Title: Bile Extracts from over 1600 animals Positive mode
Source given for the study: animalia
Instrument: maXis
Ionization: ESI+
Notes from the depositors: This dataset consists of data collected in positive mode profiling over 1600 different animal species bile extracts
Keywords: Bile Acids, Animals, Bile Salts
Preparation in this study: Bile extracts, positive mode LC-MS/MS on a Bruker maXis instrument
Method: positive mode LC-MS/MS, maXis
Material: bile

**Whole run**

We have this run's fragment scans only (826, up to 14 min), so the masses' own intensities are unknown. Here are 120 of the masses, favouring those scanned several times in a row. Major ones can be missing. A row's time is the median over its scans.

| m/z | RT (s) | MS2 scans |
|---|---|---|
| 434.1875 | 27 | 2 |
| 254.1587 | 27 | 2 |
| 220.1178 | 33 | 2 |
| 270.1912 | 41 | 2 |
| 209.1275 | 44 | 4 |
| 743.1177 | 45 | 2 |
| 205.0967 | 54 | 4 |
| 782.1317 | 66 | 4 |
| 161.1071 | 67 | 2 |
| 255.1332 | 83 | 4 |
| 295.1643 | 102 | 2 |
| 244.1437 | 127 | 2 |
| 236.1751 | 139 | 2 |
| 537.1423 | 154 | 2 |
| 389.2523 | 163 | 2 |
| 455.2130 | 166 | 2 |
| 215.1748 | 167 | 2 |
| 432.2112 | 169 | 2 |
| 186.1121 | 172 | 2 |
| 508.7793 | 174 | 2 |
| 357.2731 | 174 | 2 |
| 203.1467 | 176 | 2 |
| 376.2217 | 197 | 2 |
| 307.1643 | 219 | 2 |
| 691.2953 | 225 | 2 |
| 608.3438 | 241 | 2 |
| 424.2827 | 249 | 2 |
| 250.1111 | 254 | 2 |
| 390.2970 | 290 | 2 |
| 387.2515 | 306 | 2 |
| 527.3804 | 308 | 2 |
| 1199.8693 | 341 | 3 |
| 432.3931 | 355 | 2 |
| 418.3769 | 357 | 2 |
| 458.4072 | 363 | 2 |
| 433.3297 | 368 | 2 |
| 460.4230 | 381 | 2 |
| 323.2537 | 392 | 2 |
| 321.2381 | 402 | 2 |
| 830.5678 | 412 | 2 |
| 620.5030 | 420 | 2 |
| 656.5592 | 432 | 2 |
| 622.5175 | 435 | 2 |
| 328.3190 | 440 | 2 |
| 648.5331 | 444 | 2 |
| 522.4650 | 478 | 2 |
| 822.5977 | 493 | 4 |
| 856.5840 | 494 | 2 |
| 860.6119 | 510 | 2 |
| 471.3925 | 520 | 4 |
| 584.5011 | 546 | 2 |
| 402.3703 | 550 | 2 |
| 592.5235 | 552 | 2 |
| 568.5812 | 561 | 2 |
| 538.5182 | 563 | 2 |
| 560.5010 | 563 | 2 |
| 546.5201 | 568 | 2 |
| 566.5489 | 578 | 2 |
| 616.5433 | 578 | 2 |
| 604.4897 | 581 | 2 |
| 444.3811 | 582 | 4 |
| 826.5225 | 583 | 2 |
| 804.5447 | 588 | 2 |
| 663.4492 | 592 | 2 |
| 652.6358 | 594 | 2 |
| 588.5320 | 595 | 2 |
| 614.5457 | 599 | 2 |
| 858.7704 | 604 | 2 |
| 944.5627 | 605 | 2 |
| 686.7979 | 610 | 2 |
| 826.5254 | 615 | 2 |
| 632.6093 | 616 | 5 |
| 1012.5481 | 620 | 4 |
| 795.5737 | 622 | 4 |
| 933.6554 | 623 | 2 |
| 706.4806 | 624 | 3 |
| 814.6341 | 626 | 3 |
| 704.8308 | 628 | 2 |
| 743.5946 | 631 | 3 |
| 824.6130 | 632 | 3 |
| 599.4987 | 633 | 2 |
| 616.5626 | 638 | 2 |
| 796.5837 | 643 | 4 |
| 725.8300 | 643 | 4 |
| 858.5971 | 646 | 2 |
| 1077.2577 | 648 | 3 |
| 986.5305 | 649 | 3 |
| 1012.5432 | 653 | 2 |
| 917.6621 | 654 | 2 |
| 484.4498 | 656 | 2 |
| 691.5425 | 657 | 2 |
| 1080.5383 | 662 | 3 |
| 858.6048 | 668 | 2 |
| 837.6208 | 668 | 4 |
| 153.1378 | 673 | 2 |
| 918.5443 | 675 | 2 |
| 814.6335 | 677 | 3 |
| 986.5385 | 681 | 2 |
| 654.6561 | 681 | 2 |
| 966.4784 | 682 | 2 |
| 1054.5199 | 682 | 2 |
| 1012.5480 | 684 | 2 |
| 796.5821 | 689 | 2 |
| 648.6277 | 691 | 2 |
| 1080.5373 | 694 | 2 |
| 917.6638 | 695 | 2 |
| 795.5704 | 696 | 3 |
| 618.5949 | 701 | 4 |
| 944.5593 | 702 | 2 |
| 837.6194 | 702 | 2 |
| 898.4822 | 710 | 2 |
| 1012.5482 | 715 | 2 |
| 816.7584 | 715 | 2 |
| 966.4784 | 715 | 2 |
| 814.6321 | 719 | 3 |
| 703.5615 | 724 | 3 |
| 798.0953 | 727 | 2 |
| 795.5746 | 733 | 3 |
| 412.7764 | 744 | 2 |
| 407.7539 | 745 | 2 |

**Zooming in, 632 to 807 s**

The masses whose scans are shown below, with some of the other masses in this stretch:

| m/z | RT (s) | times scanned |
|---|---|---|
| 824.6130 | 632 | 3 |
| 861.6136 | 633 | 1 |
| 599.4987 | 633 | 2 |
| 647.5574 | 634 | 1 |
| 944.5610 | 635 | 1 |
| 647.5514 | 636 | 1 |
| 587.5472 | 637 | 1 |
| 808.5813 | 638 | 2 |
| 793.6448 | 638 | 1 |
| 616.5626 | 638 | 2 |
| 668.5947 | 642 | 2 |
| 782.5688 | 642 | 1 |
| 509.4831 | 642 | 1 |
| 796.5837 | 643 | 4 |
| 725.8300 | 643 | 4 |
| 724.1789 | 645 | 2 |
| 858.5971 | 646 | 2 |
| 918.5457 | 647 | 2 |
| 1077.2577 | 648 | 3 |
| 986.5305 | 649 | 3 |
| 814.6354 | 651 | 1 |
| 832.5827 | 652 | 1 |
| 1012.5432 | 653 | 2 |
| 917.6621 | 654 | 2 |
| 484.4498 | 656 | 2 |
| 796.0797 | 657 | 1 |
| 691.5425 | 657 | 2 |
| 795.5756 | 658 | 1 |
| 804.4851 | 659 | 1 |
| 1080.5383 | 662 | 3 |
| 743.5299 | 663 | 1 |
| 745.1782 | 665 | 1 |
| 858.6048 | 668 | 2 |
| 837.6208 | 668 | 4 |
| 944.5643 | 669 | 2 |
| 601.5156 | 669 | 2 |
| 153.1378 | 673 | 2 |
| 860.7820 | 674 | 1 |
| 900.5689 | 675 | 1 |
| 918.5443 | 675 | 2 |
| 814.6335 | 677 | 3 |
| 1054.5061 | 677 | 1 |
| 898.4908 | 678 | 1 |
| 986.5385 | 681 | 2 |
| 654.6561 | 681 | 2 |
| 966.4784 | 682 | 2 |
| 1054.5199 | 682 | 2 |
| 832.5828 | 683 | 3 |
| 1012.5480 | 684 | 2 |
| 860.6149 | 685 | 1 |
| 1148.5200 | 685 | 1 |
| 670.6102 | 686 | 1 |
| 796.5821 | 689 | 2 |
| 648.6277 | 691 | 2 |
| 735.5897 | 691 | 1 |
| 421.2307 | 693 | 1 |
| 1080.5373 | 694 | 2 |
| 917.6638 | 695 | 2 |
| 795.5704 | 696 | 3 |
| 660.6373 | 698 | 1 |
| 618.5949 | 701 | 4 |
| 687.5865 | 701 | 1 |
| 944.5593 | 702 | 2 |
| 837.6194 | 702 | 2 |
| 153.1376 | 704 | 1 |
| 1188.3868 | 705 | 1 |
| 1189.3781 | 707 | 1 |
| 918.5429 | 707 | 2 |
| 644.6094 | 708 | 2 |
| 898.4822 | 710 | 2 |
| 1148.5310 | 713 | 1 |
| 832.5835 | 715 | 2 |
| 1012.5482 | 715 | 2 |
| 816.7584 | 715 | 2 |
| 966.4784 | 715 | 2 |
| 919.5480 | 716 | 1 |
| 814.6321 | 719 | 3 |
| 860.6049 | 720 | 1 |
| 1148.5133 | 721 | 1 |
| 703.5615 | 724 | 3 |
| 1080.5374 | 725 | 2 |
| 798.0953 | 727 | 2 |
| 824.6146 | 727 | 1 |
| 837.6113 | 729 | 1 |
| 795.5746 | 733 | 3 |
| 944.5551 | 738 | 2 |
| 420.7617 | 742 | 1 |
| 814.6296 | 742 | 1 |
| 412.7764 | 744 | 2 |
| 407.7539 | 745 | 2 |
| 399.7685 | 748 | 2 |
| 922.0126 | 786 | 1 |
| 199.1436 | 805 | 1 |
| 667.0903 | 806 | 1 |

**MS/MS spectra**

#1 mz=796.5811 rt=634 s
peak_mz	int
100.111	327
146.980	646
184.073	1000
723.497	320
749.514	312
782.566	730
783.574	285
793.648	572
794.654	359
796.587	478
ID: Ion formula probably C45H83NO8P+.
Assigned peaks: m/z 796.587 precursor; m/z 782.566 C44H81NO8P+ (CH2 lost); m/z 723.497 C41H72O8P+ (C4H11N lost); m/z 184.073 C5H15NO4P+; m/z 100.111 C6H14N+

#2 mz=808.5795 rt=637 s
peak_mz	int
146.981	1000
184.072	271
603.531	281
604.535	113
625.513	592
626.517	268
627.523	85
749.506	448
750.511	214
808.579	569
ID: The ion is C44H84NNaO8P+. Class: Glycerophospholipids.
Assigned peaks: m/z 808.579 precursor; m/z 749.506 C41H75NaO8P+ (C3H9N lost); m/z 146.981 C2H5NaO4P+

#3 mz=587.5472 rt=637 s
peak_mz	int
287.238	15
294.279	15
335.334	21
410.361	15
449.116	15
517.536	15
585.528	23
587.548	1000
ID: Reads as inorganic or metal-containing ion. This scan alone may not settle the call.

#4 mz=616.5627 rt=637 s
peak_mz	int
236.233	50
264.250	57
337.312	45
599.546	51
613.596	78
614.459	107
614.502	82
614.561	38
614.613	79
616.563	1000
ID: Ion formula probably C40H74NO3+. This scan alone may not settle the call.

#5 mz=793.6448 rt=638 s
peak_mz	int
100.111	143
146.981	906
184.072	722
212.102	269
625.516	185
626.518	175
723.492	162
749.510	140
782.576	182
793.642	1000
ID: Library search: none. No confident formula. Low-mass fragments fit 100.111 C6H14N+.

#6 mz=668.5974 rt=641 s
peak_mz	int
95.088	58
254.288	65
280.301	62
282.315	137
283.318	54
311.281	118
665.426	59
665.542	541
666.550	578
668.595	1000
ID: Ion formula probably C44H78NO3+. This scan alone may not settle the call.

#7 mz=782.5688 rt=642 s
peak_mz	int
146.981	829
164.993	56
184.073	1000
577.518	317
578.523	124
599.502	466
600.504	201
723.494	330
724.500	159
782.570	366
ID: The ion is C42H82NNaO8P+.
Assigned peaks: m/z 782.570 precursor; m/z 723.494 C39H73NaO8P+ (C3H9N lost); m/z 164.993 C2H7NaO5P+; m/z 146.981 C2H5NaO4P+

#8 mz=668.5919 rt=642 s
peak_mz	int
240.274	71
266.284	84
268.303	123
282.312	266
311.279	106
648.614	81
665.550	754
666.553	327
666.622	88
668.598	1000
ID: Ion formula probably C44H78NO3+. This scan alone may not settle the call. Some main peaks are unassigned, so the spectrum may be mixed.

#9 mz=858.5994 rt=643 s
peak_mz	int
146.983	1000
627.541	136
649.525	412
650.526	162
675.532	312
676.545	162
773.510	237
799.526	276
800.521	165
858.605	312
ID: A weak lead: PC 40:5, C48H86NO8P, [M+Na]+. This scan alone may not settle the call.
Assigned peaks: m/z 858.605 precursor; m/z 800.521 C44H76NNaO8P+ (C4H10 lost); m/z 799.526 C45H77NaO8P+ (C3H9N lost); m/z 773.510 C43H75NaO8P+ (C5H11N lost)

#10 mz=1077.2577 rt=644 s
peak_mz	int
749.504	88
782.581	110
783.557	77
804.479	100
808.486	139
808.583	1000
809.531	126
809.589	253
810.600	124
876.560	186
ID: Reads as siloxane background ion. This scan alone may not settle the call.

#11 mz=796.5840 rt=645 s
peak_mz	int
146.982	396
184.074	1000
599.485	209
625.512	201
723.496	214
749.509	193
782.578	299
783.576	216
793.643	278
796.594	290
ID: Ion formula probably C45H83NO8P+.

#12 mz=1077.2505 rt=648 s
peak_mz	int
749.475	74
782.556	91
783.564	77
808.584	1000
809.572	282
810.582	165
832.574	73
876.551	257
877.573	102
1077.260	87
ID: Reads as siloxane background ion. This scan alone may not settle the call.

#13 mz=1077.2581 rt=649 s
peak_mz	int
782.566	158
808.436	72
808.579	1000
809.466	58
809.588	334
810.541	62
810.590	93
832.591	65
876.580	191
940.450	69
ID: Reads as siloxane background ion. This scan alone may not settle the call.

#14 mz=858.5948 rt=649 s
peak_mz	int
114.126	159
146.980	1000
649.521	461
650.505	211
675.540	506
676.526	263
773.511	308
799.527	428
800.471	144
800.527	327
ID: Ion formula probably C48H86NNaO8P+. Class: Glycerophospholipids.
Assigned peaks: m/z 799.527 C45H77NaO8P+ (C3H9N lost); m/z 773.511 C43H75NaO8P+ (C5H11N lost)

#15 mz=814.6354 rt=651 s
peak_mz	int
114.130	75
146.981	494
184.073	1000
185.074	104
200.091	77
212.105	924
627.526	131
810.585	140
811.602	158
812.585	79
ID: Probably PC 38:2, C46H88NO8P, as [M+H]+.
Assigned peaks: m/z 200.091 C9H14NO4+; m/z 184.073 C5H15NO4P+

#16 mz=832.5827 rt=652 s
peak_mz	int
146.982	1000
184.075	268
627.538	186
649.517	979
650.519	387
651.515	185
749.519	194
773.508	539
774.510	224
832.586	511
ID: Ion formula probably C46H84NNaO8P+.
Assigned peaks: m/z 832.586 precursor; m/z 773.508 C43H75NaO8P+ (C3H9N lost); m/z 184.075 C12H10NO+; m/z 146.982 C2H5NaO4P+

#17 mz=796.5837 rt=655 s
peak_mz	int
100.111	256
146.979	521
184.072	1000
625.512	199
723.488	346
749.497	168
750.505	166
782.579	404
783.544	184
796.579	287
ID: Ion formula probably C45H83NO8P+.
Assigned peaks: m/z 796.579 precursor; m/z 723.488 C41H72O8P+ (C4H11N lost); m/z 184.072 C5H15NO4P+; m/z 100.111 C6H14N+

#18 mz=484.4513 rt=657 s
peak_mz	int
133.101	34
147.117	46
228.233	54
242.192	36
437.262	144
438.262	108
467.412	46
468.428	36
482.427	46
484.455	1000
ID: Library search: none. No confident formula. Low-mass fragments fit 147.117 C11H15+, 133.101 C10H13+.

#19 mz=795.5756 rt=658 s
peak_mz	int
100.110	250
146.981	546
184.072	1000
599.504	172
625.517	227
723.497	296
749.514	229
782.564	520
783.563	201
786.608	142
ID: Ion formula probably C45H81NO8P+.

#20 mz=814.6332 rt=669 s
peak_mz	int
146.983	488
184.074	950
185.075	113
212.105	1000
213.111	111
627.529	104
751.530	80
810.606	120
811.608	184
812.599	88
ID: Probably PC 38:2, C46H88NO8P, as [M+H]+.
Assigned peaks: m/z 146.983 C4H4O4P+

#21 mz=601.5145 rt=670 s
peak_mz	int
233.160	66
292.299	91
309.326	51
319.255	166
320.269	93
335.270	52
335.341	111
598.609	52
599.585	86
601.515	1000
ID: Ion formula probably C37H70NaO4+. This ion alone may not settle the call.

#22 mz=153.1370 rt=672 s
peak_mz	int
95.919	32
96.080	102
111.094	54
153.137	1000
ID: Ion formula probably C9H17N2+.
Assigned peaks: m/z 153.137 precursor; m/z 96.080 C6H10N+ (C3H7N lost)

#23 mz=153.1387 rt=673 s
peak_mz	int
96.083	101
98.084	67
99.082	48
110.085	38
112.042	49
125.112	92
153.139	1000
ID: The ion is C9H17N2+. This scan alone may not settle the call.

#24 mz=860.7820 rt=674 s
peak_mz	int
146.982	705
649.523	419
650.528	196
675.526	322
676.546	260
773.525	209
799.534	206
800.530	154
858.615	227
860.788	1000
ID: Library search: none. No confident formula.

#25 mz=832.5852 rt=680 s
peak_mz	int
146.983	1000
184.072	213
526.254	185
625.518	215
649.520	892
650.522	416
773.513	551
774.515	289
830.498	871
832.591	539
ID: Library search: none. No confident formula. Neutral losses: C3H9N to 773.513.

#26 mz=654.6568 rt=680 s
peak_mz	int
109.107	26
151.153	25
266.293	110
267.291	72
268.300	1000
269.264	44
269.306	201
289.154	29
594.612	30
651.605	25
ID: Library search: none. Formula candidates: C45H84NO+ 0.17.

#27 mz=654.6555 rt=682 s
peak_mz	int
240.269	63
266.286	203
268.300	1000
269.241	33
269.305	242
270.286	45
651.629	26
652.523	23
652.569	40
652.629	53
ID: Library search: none. Formula candidates: C45H84NO+ 0.57. Top candidate: [M+NH4]+ of C45H80O. If C45H84NO+: assigned ions: 268.300 C18H38N+, 240.269 C16H34N+.

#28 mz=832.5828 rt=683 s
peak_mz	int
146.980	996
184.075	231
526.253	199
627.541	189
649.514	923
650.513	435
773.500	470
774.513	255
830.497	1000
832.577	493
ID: Ion formula probably C46H84NNaO8P+.
Assigned peaks: m/z 832.577 precursor; m/z 773.500 C43H75NaO8P+ (C3H9N lost)

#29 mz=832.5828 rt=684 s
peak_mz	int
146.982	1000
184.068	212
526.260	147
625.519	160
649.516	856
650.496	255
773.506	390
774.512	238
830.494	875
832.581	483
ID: Ion formula probably C48H83NO8P+.

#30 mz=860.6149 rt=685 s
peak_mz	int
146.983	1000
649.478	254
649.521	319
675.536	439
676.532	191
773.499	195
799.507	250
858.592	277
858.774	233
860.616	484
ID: A weak lead: PC 42:6;O, C50H88NO9P, [M+H-H2O]+.
Assigned peaks: m/z 860.616 precursor; m/z 146.983 C4H4O4P+

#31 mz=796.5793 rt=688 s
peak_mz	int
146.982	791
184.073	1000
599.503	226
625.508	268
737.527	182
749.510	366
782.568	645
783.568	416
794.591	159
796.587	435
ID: Ion formula probably C45H83NO8P+.
Assigned peaks: m/z 796.587 precursor; m/z 782.568 C44H81NO8P+ (CH2 lost); m/z 599.503 C39H67O4+; m/z 184.073 C5H15NO4P+

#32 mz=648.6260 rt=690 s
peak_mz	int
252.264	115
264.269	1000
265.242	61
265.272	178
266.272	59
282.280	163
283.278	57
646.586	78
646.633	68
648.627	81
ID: Cer 18:1;O2/24:1, C42H81NO3, [M+H]+; ceramide by its class-specific fragments. Double-bond positions are not determined.
Assigned peaks: m/z 648.627 precursor; m/z 282.280 C18H36NO+; m/z 264.269 C18H34N+

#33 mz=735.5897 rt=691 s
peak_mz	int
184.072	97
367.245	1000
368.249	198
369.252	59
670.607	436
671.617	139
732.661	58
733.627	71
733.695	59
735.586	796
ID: Ion formula probably C46H80NaO5+. This scan alone may not settle the call.

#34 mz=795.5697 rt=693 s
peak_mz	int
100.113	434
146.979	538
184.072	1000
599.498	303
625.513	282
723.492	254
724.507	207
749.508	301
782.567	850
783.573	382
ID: Ion formula probably C45H81NO8P+.

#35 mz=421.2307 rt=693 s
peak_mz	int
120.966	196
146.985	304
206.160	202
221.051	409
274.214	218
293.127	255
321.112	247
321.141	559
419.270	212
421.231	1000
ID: [M+Na]+ of C18H39O7P; best candidate, uncertain: Tri(butoxyethyl)phosphate, CCCCOCCOP(=O)(OCCOCCCC)OCCOCCCC.

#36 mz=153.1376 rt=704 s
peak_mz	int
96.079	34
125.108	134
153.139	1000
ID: The ion is C9H17N2+.
Assigned peaks: m/z 153.139 precursor; m/z 125.108 C7H13N2+ (C2H4 lost)

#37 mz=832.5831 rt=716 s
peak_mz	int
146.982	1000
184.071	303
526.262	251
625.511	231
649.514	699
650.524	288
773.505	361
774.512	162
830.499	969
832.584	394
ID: Ion formula probably C48H83NO8P+. Class: Glycerophospholipids.
Assigned peaks: m/z 832.584 precursor; m/z 774.512 C44H73NO8P+ (C4H10 lost); m/z 773.505 C45H74O8P+ (C3H9N lost)

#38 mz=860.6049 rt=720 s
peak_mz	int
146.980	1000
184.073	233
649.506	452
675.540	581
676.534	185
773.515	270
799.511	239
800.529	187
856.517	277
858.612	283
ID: A weak lead: Hex2Cer 34:2;O2, C46H85NO13, [M+H]+. This spectrum alone may not be enough to confirm it.
Assigned peaks: m/z 676.534 C37H74NO9+; m/z 675.540 C38H75O9+; m/z 649.506 C39H69O7+

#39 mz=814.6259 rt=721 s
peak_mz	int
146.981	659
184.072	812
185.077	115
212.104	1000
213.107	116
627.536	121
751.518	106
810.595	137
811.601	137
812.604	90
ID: Probably PC 38:2, C46H88NO8P, as [M+H]+.
Assigned peaks: m/z 212.104 C7H19NO4P+; m/z 184.072 C5H15NO4P+

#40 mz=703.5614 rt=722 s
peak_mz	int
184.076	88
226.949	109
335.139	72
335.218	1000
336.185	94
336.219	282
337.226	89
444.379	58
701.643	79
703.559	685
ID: Ion formula probably C45H76NaO4+. This scan alone may not settle the call.

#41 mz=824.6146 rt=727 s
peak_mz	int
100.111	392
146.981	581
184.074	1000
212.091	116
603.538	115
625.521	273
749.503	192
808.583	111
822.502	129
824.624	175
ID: Ion formula probably C47H87NO8P+.
Assigned peaks: m/z 824.624 precursor; m/z 808.583 C46H83NO8P+ (CH4 lost); m/z 603.538 C39H71O4+; m/z 212.091 C10H14NO4+; m/z 100.111 C6H14N+

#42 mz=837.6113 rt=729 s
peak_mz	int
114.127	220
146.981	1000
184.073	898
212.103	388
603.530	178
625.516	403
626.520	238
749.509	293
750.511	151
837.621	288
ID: Ion formula probably C47H86N2O8P+. This ion alone may not settle the call.
Assigned peaks: m/z 750.511 C42H73NO8P+ (C5H13N lost); m/z 749.509 C43H74O8P+ (C4H12N2 lost); m/z 212.103 C7H19NO4P+; m/z 184.073 C5H15NO4P+; m/z 114.127 C7H16N+

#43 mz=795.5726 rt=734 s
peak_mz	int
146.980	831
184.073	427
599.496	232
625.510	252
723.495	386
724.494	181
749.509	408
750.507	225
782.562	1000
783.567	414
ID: Ion formula probably C45H81NO8P+.

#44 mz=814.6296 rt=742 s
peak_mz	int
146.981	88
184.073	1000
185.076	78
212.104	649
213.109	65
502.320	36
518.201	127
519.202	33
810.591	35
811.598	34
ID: Probably PC 38:2, C46H88NO8P, as [M+H]+.
Assigned peaks: m/z 212.104 C7H19NO4P+; m/z 184.073 C5H15NO4P+

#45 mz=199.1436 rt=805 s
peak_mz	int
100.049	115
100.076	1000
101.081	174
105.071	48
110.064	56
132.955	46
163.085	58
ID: Possibly a dimer of the ion at 100.076. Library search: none. Formula candidates: C10H19N2O2+ 0.29.

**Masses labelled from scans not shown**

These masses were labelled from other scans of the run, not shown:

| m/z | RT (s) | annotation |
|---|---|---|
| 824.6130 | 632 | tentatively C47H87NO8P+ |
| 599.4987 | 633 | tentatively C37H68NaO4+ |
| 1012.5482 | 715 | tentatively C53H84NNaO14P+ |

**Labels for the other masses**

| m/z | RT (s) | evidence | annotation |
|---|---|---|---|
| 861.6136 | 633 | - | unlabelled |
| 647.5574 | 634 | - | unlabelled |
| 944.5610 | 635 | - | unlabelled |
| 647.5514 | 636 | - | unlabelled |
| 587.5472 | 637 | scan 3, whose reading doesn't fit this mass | unlabelled |
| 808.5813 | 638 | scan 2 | C44H84NNaO8P+ |
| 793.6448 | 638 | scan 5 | unlabelled |
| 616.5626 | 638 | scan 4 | tentatively C40H74NO3+ |
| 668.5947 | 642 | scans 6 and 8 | tentatively C44H78NO3+ |
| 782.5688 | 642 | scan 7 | C42H82NNaO8P+ |
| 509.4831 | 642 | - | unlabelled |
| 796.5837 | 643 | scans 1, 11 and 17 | tentatively C45H83NO8P+ |
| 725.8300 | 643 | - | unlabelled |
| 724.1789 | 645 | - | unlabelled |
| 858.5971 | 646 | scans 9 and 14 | tentatively PC 40:5, C48H86NO8P [M+Na]+ |
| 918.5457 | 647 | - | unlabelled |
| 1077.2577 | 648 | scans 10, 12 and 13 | probably a siloxane background ion |
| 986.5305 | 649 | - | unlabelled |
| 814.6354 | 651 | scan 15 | likely PC 38:2, C46H88NO8P [M+H]+ |
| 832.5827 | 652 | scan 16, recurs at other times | tentatively C46H84NNaO8P+ (perhaps background, or a peak's tail) |
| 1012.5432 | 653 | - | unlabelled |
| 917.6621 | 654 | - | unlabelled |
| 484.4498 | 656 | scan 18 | unlabelled |
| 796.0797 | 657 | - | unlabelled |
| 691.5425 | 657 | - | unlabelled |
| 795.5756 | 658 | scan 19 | perhaps an isotope peak of C45H81NO8P+ |
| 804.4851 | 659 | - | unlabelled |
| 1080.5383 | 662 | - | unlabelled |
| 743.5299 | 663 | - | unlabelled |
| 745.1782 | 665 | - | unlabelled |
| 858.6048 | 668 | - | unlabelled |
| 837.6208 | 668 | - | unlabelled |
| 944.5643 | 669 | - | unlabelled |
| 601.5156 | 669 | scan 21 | tentatively C37H70NaO4+ |
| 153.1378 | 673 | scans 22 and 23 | tentatively C9H17N2+ |
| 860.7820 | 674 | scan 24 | unlabelled |
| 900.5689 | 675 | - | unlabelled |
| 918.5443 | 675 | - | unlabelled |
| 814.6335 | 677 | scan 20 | likely PC 38:2, C46H88NO8P [M+H]+ |
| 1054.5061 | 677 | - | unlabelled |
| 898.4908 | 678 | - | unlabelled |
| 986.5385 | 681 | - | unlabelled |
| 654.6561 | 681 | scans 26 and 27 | unlabelled |
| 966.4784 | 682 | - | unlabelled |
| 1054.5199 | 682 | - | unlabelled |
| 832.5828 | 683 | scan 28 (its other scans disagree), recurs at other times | tentatively C46H84NNaO8P+ (perhaps background, or a peak's tail) |
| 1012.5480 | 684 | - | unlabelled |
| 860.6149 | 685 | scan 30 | tentatively PC 42:6;O, C50H88NO9P [M+H-H2O]+ |
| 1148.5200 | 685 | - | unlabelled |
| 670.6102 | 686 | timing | probably [M+Na]+ of the molecule that gives 648.6277 (Cer 18:1;O2/24:1) |
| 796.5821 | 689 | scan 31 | tentatively C45H83NO8P+ |
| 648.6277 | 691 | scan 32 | Cer 18:1;O2/24:1, C42H81NO3 [M+H]+ |
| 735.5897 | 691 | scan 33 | tentatively C46H80NaO5+ |
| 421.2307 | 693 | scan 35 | tentatively Tri(butoxyethyl)phosphate, C18H39O7P [M+Na]+, usually a lab contaminant |
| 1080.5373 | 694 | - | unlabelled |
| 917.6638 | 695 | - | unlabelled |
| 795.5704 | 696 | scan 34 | perhaps an isotope peak of C45H81NO8P+ |
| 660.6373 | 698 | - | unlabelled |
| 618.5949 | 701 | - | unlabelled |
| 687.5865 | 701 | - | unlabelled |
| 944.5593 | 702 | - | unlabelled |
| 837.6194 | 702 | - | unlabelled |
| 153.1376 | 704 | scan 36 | C9H17N2+ |
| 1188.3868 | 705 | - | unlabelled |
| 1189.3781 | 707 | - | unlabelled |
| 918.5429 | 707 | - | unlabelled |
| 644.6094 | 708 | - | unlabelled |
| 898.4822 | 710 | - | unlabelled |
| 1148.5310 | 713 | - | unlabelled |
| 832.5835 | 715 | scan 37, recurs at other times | tentatively C48H83NO8P+ (perhaps background, or a peak's tail) |
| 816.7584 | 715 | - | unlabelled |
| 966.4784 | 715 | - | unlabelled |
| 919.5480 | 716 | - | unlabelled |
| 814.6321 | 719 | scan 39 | likely PC 38:2, C46H88NO8P [M+H]+ |
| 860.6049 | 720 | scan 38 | tentatively Hex2Cer 34:2;O2, C46H85NO13 [M+H]+ |
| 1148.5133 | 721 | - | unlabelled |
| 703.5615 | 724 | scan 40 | tentatively C45H76NaO4+ |
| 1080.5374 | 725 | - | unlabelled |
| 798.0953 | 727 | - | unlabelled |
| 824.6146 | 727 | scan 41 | tentatively C47H87NO8P+ |
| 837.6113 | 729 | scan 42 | tentatively C47H86N2O8P+ |
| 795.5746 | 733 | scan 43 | perhaps an isotope peak of C45H81NO8P+ |
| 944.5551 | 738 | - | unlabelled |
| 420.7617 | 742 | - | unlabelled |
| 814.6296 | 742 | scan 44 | likely PC 38:2, C46H88NO8P [M+H]+ |
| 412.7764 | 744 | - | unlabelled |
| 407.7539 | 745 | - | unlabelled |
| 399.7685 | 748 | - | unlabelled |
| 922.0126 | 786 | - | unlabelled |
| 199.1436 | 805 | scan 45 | unlabelled |
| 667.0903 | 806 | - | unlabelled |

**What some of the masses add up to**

- At 691 s, 2 masses probably come from one molecule, Cer 18:1;O2/24:1 (C42H81NO3): 648.6277 [M+H]+ and 670.6102 [M+Na]+.